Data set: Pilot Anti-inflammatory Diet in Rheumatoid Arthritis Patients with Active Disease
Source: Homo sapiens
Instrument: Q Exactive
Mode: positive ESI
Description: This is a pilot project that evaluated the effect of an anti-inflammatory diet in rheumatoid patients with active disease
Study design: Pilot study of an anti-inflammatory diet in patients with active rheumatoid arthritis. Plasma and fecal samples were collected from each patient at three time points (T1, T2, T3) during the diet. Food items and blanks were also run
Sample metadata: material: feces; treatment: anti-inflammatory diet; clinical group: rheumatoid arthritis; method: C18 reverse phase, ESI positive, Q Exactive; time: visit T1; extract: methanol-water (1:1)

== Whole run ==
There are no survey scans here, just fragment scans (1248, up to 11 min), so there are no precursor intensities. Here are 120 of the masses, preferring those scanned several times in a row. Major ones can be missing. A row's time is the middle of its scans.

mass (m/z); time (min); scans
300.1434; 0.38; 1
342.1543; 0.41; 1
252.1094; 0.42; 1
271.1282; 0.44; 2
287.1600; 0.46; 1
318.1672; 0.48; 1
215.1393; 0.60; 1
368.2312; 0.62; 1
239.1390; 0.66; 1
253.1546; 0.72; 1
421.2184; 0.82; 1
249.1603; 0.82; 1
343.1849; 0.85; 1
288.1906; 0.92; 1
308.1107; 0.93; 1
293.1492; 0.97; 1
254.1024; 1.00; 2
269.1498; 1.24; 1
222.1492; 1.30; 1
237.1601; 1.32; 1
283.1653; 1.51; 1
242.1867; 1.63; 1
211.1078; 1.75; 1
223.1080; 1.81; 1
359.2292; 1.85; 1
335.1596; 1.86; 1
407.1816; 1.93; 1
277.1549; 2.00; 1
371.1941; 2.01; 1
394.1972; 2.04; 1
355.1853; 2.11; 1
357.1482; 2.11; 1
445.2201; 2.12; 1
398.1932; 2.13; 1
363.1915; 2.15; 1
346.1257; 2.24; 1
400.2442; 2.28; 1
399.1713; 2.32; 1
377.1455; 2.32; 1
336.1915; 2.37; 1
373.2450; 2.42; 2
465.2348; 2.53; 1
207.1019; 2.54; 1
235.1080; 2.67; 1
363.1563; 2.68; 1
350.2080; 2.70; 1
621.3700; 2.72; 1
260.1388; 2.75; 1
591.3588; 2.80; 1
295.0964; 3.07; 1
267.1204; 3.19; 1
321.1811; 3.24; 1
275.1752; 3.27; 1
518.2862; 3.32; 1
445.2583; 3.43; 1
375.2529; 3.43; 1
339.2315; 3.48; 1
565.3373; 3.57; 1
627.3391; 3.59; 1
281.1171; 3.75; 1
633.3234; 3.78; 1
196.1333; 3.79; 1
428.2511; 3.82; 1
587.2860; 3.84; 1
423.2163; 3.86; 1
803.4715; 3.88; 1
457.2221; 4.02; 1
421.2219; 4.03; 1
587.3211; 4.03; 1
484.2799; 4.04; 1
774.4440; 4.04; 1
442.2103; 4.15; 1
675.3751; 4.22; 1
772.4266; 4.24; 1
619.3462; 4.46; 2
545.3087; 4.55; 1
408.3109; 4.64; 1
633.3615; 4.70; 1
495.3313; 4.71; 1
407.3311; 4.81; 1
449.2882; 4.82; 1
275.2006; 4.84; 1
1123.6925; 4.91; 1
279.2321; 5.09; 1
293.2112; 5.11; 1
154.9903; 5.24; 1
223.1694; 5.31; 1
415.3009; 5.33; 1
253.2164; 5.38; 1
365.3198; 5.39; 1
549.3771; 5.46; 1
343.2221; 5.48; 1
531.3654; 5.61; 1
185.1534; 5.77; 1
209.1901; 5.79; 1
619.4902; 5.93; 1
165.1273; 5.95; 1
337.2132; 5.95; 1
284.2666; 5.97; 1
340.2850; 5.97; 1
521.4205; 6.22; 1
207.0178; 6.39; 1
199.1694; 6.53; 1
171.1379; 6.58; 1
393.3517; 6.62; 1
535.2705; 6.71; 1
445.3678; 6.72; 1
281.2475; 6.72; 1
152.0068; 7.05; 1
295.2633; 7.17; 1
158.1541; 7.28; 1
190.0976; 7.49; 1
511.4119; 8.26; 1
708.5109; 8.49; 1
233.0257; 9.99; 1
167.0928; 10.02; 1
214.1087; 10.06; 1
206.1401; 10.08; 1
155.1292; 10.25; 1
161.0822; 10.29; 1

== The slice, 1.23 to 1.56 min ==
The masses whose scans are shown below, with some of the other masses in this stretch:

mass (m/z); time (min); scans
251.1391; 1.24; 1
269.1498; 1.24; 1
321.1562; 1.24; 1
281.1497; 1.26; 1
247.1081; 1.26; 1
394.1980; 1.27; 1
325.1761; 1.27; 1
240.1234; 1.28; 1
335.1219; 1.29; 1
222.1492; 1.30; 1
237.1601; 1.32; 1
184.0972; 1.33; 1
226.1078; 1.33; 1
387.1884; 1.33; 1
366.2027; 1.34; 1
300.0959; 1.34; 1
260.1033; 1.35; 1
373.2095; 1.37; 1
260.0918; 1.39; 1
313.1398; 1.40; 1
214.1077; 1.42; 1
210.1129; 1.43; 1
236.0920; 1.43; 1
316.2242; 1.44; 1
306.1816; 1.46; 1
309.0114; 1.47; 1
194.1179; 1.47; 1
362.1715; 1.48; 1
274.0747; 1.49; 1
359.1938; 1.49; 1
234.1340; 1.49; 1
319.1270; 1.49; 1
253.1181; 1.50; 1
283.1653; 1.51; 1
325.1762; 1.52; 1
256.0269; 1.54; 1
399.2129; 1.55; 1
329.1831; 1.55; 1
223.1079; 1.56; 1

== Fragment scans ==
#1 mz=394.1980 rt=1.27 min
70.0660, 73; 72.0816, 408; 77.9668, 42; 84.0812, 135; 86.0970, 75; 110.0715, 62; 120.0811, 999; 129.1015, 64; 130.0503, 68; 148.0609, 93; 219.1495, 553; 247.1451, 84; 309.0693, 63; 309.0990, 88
Ion C19H28N3O6+, likely [M+H]+ of C19H27N3O6; structure open. A better scan would help confirm this. (p = 0.77).
Assigned peaks: 247.1451 C14H19N2O2+ loss of C5H9NO4; 219.1495 C13H19N2O+ loss of C6H9NO5; 148.0609 C5H10NO4+; 130.0503 C5H8NO3+; 120.0811 C8H10N+; 110.0715 C5H8N3+; 86.0970 C5H12N+; 84.0812 C5H10N+; 72.0816 C4H10N+; 70.0660 C4H8N+
Ranked candidates for C19H27N3O6 [M+H]+: Phe-Val-Glu, CC(C)C(NC(=O)C(N)Cc1ccccc1)C(=O)NC(CCC(=O)O)C(=O)O (0.17); Val-Phe-Glu, CC(C)C(N)C(=O)NC(Cc1ccccc1)C(=O)NC(CCC(=O)O)C(=O)O (0.04); not listed (0.79)

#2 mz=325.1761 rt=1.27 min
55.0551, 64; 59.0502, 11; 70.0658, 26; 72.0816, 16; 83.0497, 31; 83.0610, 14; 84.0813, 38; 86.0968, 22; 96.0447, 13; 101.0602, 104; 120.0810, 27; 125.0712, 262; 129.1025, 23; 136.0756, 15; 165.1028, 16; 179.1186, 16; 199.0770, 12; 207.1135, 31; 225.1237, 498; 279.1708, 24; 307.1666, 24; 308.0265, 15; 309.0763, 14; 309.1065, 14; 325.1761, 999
Best ion formula, uncertain: C16H25N2O5+. This spectrum alone may not be enough to confirm it. (p = 0.59).
Assigned peaks: 325.1761 C16H25N2O5+ precursor; 307.1666 C16H23N2O4+ loss of H2O; 279.1708 C15H23N2O3+ loss of CH2O2; 225.1237 C11H17N2O3+ loss of C5H8O2; 207.1135 C11H15N2O2+ loss of C5H10O3; 129.1025 C6H13N2O+ loss of C10H12O4; 125.0712 C6H9N2O+; 120.0810 C8H10N+; 101.0602 C5H9O2+; 86.0968 C5H12N+; 84.0813 C5H10N+; 83.0497 C5H7O+; 70.0658 C4H8N+; 55.0551 C4H7+

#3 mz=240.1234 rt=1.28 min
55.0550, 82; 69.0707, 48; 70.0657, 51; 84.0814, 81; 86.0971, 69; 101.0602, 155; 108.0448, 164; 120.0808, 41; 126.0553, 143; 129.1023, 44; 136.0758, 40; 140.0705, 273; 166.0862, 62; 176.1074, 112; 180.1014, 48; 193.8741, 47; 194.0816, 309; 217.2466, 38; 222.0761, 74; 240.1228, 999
Best ion formula, uncertain: C12H18NO4+. A better scan would help confirm this. (p = 0.88).
Assigned peaks: 240.1228 C12H18NO4+ precursor; 194.0816 C10H12NO3+ loss of C2H6O; 176.1074 C11H14NO+ loss of CH2O2 + H2O; 166.0862 C9H12NO2+ loss of C3H6O2; 140.0705 C7H10NO2+ loss of C5H8O2; 136.0758 C8H10NO+ loss of C4H8O3; 126.0553 C6H8NO2+ loss of C6H10O2; 120.0808 C8H10N+ loss of C4H8O4; 108.0448 C6H6NO+ loss of C6H12O3; 101.0602 C5H9O2+ loss of C7H9NO2; 86.0971 C5H12N+ loss of C7H6O4; 84.0814 C5H10N+ loss of C7H8O4; 70.0657 C4H8N+ loss of C8H10O4; 69.0707 C5H9+ loss of C7H9NO4; 55.0550 C4H7+ loss of C8H11NO4

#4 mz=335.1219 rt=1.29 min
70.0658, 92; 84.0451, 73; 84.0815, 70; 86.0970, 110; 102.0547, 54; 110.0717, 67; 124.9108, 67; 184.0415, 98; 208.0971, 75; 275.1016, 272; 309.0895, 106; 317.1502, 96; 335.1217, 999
Neutral losses: C2H4O2 to 275.1016. Small ions: 110.0717 C5H8N3+, 86.0970 C5H12N+, 84.0815 C5H10N+, 84.0451 C4H6NO+, 70.0658 C4H8N+.

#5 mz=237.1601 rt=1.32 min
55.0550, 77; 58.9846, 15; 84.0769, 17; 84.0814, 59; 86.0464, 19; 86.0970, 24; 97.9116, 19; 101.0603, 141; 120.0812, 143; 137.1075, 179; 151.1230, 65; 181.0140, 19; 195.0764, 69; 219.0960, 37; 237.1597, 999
Best ion formula, uncertain: C13H21N2O2+. (p = 0.82).
Assigned peaks: 237.1597 C13H21N2O2+ precursor; 151.1230 C9H15N2+ loss of C4H6O2; 137.1075 C8H13N2+ loss of C5H8O2; 120.0812 C8H10N+ loss of C5H11NO2; 101.0603 C5H9O2+ loss of C8H12N2; 86.0970 C5H12N+ loss of C8H9NO2; 84.0814 C5H10N+ loss of C8H11NO2; 55.0550 C4H7+ loss of C9H14N2O2

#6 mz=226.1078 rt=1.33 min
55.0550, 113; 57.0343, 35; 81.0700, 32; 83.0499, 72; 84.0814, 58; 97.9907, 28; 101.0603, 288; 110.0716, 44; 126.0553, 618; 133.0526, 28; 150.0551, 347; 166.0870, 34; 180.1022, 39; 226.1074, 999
Ion C11H16NO4+, likely [M+H]+ of C11H15NO4; structure open. A better scan would help confirm this. (p = 0.72).
Assigned peaks: 226.1074 C11H16NO4+ precursor; 180.1022 C10H14NO2+ loss of CH2O2; 166.0870 C9H12NO2+ loss of C2H4O2; 150.0551 C8H8NO2+ loss of C3H8O2; 126.0553 C6H8NO2+ loss of C5H8O2; 101.0603 C5H9O2+ loss of C6H7NO2; 84.0814 C5H10N+ loss of C6H6O4; 83.0499 C5H7O+ loss of C6H9NO3; 81.0700 C6H9+ loss of C5H7NO4; 57.0343 C3H5O+ loss of C8H11NO3; 55.0550 C4H7+ loss of C7H9NO4
Ranked candidates for C11H15NO4 [M+H]+: 5-(3-hydroxy-2-methyl-4-oxo-1-pyridinyl)pentanoic acid, Cc1c(O)c(=O)ccn1CCCCC(=O)O (0.12); Cc1cc(O)cc(=O)n1CCCCC(=O)O (in silico) (0.04); not listed (0.84)

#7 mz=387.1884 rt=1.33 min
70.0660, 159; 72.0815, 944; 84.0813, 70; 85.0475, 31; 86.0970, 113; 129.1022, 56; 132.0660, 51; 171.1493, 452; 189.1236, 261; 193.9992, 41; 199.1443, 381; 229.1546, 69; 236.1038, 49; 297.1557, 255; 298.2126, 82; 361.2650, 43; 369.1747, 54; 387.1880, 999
Small ions: 132.0660 C5H10NO3+, 86.0970 C5H12N+, 84.0813 C5H10N+, 72.0815 C4H10N+, 70.0660 C4H8N+.

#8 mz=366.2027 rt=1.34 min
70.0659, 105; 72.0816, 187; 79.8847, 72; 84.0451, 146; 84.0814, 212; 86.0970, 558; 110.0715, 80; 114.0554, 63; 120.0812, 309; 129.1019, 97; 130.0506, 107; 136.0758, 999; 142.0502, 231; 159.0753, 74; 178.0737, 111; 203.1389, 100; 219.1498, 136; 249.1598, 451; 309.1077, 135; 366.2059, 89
[M+H]+ of C18H27N3O5; a weak lead is Tyr-Ile-Ala, CCC(C)C(NC(=O)C(N)Cc1ccc(O)cc1)C(=O)NC(C)C(=O)O or something close to it. (p = 0.50).
Assigned peaks: 366.2059 C18H28N3O5+ precursor; 249.1598 C14H21N2O2+ loss of C4H7NO3; 219.1498 C13H19N2O+ loss of C5H9NO4; 203.1389 C9H19N2O3+ loss of C9H9NO2; 178.0737 C9H10N2O2+•; 142.0502 C6H8NO3+; 136.0758 C8H10NO+; 130.0506 C5H8NO3+; 129.1019 C6H13N2O+; 120.0812 C8H10N+; 114.0554 C5H8NO2+; 110.0715 C5H8N3+; 86.0970 C5H12N+; 84.0814 C5H10N+; 84.0451 C4H6NO+; 72.0816 C4H10N+; 70.0659 C4H8N+

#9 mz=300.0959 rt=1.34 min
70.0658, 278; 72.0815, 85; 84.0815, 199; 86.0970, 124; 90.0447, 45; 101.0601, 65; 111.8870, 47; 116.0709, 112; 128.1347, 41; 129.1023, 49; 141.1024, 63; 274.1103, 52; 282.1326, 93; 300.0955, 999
Small ions: 141.1024 C7H13N2O+, 129.1023 C6H13N2O+, 116.0709 C5H10NO2+, 101.0601 C5H9O2+, 86.0970 C5H12N+, 84.0815 C5H10N+, 72.0815 C4H10N+, 70.0658 C4H8N+.

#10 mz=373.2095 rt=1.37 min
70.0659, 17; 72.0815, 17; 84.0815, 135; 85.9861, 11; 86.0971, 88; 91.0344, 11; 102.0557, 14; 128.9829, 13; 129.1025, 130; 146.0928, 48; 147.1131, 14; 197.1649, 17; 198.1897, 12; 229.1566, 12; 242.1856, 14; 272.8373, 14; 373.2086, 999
Best ion formula, uncertain: C16H29N4O6+. A better scan would help confirm this. (p = 0.51).
Assigned peaks: 373.2086 C16H29N4O6+ precursor; 197.1649 C11H21N2O+ loss of C5H8N2O5; 147.1131 C6H15N2O2+; 146.0928 C5H12N3O2+; 129.1025 C6H13N2O+; 128.9829 C4HO5+; 102.0557 C4H8NO2+; 86.0971 C5H12N+; 84.0815 C5H10N+; 72.0815 C4H10N+; 70.0659 C4H8N+

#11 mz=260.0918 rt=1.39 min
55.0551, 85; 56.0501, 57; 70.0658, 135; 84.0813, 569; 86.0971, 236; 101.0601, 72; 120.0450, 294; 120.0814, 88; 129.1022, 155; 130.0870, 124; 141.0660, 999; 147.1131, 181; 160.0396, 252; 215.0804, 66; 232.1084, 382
Best ion formula, uncertain: C14H14NO4+. Another ion of the same compound would help confirm this.

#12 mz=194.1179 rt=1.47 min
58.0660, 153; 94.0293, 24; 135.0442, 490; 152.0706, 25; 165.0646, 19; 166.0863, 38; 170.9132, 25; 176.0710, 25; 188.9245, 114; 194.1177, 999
Tentatively (4-carboxyphenyl)methyl-trimethylazanium, C[N+](C)(C)Cc1ccc(C(=O)O)cc1 (C11H16NO2, [M]+). (p = 0.66).
Assigned peaks: 194.1177 C11H16NO2+ precursor; 166.0863 C9H12NO2+ loss of C2H4; 152.0706 C8H10NO2+ loss of C3H6; 135.0442 C8H7O2+ loss of C3H9N; 94.0293 C5H4NO+ loss of C6H12O; 58.0660 C3H8N+ loss of C8H8O2
Ranked candidates for C11H16NO2 [M]+: (4-carboxyphenyl)methyl-trimethylazanium, C[N+](C)(C)Cc1ccc(C(=O)O)cc1 (0.66); (3-carboxyphenyl)methyl-trimethylazanium, C[N+](C)(C)Cc1cccc(C(=O)O)c1 (0.03); not listed (0.31)

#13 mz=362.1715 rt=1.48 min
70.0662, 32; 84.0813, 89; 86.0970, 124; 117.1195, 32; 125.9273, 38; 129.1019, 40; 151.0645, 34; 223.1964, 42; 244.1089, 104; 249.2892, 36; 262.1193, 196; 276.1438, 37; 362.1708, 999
Small ions: 86.0970 C5H12N+, 84.0813 C5H10N+. Ranked ion formulas (unconfirmed): C18H24N3O5+, score 0.13.

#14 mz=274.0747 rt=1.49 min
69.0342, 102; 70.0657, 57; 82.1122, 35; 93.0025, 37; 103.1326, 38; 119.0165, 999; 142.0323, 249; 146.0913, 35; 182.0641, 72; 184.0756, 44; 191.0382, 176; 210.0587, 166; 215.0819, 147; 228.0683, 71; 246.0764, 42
Best ion formula, uncertain: C11H16NO5S+. (p = 0.83).
Assigned peaks: 210.0587 C10H12NO2S+ loss of CH2O2 + H2O; 191.0382 C7H11O4S+ loss of C4H5NO; 182.0641 C9H12NOS+ loss of C2H4O4; 142.0323 C6H8NOS+ loss of C5H8O4; 119.0165 C4H7O2S+ loss of C7H9NO3; 70.0657 C4H8N+; 69.0342 C4H5O+

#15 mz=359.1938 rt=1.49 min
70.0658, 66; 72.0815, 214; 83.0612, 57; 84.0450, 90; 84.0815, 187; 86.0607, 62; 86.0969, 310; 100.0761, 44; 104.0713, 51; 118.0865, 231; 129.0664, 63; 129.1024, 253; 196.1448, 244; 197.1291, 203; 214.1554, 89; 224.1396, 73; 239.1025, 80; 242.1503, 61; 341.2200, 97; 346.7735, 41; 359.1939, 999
Ion C15H27N4O6+, likely [M+H]+ of C15H26N4O6; structure open. A better scan would help confirm this. (p = 0.79).
Assigned peaks: 359.1939 C15H27N4O6+ precursor; 242.1503 C11H20N3O3+ loss of C4H7NO3; 239.1025 C11H15N2O4+ loss of C4H12N2O2; 224.1396 C11H18N3O2+ loss of C4H9NO4; 214.1554 C10H20N3O2+ loss of C5H7NO4; 197.1291 C10H17N2O2+ loss of C5H10N2O4; 196.1448 C10H18N3O+ loss of C5H9NO5; 129.1024 C6H13N2O+; 129.0664 C5H9N2O2+; 118.0865 C5H12NO2+; 104.0713 C4H10NO2+; 100.0761 C5H10NO+; 86.0969 C5H12N+; 86.0607 C4H8NO+; 84.0815 C5H10N+; 84.0450 C4H6NO+; 83.0612 C4H7N2+; 72.0815 C4H10N+; 70.0658 C4H8N+

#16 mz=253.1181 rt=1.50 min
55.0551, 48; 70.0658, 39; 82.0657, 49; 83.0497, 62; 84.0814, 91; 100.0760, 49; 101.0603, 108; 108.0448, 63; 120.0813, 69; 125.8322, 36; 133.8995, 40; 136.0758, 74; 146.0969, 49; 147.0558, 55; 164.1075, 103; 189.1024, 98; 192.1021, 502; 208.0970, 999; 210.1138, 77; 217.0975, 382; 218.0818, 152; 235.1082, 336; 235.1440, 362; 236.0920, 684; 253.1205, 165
Ion formula C12H17N2O4+; adduct and structure open. (p = 0.93).
Assigned peaks: 253.1205 C12H17N2O4+ precursor; 236.0920 C12H14NO4+ loss of NH3; 235.1082 C12H15N2O3+ loss of H2O; 218.0818 C12H12NO3+ loss of H2O + NH3; 217.0975 C12H13N2O2+ loss of 2 H2O; 210.1138 C11H16NO3+ loss of HNCO; 208.0970 C11H14NO3+ loss of CH3NO; 192.1021 C11H14NO2+ loss of CH3NO2; 189.1024 C11H13N2O+ loss of CH2O2 + H2O; 164.1075 C10H14NO+ loss of C2H3NO3; 147.0558 C8H7N2O+ loss of C4H10O3; 146.0969 C10H12N+ loss of C2H5NO4; 136.0758 C8H10NO+ loss of C4H7NO3; 120.0813 C8H10N+ loss of C4H7NO4; 108.0448 C6H6NO+ loss of C6H11NO3; 101.0603 C5H9O2+ loss of C7H8N2O2; 100.0760 C5H10NO+ loss of C7H7NO3; 84.0814 C5H10N+ loss of C7H7NO4; 83.0497 C5H7O+ loss of C7H10N2O3; 82.0657 C5H8N+ loss of C7H9NO4; 55.0551 C4H7+ loss of C8H10N2O4

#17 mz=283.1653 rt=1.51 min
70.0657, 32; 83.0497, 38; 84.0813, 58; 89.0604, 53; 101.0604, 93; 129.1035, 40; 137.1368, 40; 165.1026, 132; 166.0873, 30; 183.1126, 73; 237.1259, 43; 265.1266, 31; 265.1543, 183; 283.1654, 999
Best ion formula, uncertain: C14H23N2O4+. (p = 0.65).
Assigned peaks: 283.1654 C14H23N2O4+ precursor; 183.1126 C9H15N2O2+ loss of C5H8O2; 166.0873 C9H12NO2+ loss of C5H11NO2; 165.1026 C9H13N2O+ loss of C5H10O3; 129.1035 C6H13N2O+ loss of C8H10O3; 101.0604 C5H9O2+ loss of C9H14N2O2; 84.0813 C5H10N+ loss of C9H13NO4; 83.0497 C5H7O+; 70.0657 C4H8N+

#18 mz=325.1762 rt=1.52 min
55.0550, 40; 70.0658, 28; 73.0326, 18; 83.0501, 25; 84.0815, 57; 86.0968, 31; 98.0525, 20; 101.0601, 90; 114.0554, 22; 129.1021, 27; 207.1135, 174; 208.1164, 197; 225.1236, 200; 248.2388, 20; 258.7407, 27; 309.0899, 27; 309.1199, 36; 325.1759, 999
Small ions: 114.0554 C5H8NO2+, 101.0601 C5H9O2+, 86.0968 C5H12N+, 84.0815 C5H10N+, 70.0658 C4H8N+.

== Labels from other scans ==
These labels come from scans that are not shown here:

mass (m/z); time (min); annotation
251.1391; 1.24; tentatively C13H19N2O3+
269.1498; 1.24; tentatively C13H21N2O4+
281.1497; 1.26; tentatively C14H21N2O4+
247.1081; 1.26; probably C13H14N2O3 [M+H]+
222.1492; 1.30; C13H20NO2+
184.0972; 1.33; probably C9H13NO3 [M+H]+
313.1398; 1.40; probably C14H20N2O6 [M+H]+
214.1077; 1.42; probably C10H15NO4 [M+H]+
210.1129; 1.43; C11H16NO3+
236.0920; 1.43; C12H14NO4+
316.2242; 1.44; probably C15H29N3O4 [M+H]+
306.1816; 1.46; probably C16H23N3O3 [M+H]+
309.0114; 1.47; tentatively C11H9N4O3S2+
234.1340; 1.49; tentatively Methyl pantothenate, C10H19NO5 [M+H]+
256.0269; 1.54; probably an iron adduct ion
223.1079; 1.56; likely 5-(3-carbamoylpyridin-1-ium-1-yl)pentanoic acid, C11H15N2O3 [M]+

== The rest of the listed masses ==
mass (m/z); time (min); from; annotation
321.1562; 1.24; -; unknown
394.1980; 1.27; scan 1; probably C19H27N3O6 [M+H]+
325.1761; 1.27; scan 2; tentatively C16H25N2O5+
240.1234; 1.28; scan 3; tentatively C12H18NO4+
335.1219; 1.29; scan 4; unknown
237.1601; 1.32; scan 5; tentatively C13H21N2O2+
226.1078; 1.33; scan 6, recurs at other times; probably C11H15NO4 [M+H]+ (perhaps background, or a peak's tail)
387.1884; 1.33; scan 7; unknown
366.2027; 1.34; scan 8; tentatively Tyr-Ile-Ala or an isomer, C18H27N3O5 [M+H]+
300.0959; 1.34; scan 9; unknown
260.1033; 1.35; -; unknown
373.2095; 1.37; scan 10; tentatively C16H29N4O6+
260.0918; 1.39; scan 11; tentatively C14H14NO4+
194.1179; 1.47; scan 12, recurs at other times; tentatively (4-carboxyphenyl)methyl-trimethylazanium, C11H16NO2 [M]+, usually a lab contaminant (perhaps background, or a peak's tail)
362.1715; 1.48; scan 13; unknown
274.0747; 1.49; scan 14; tentatively C11H16NO5S+
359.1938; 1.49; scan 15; probably C15H26N4O6 [M+H]+
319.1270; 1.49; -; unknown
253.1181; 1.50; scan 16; C12H17N2O4+
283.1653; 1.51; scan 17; tentatively C14H23N2O4+
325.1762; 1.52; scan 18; unknown
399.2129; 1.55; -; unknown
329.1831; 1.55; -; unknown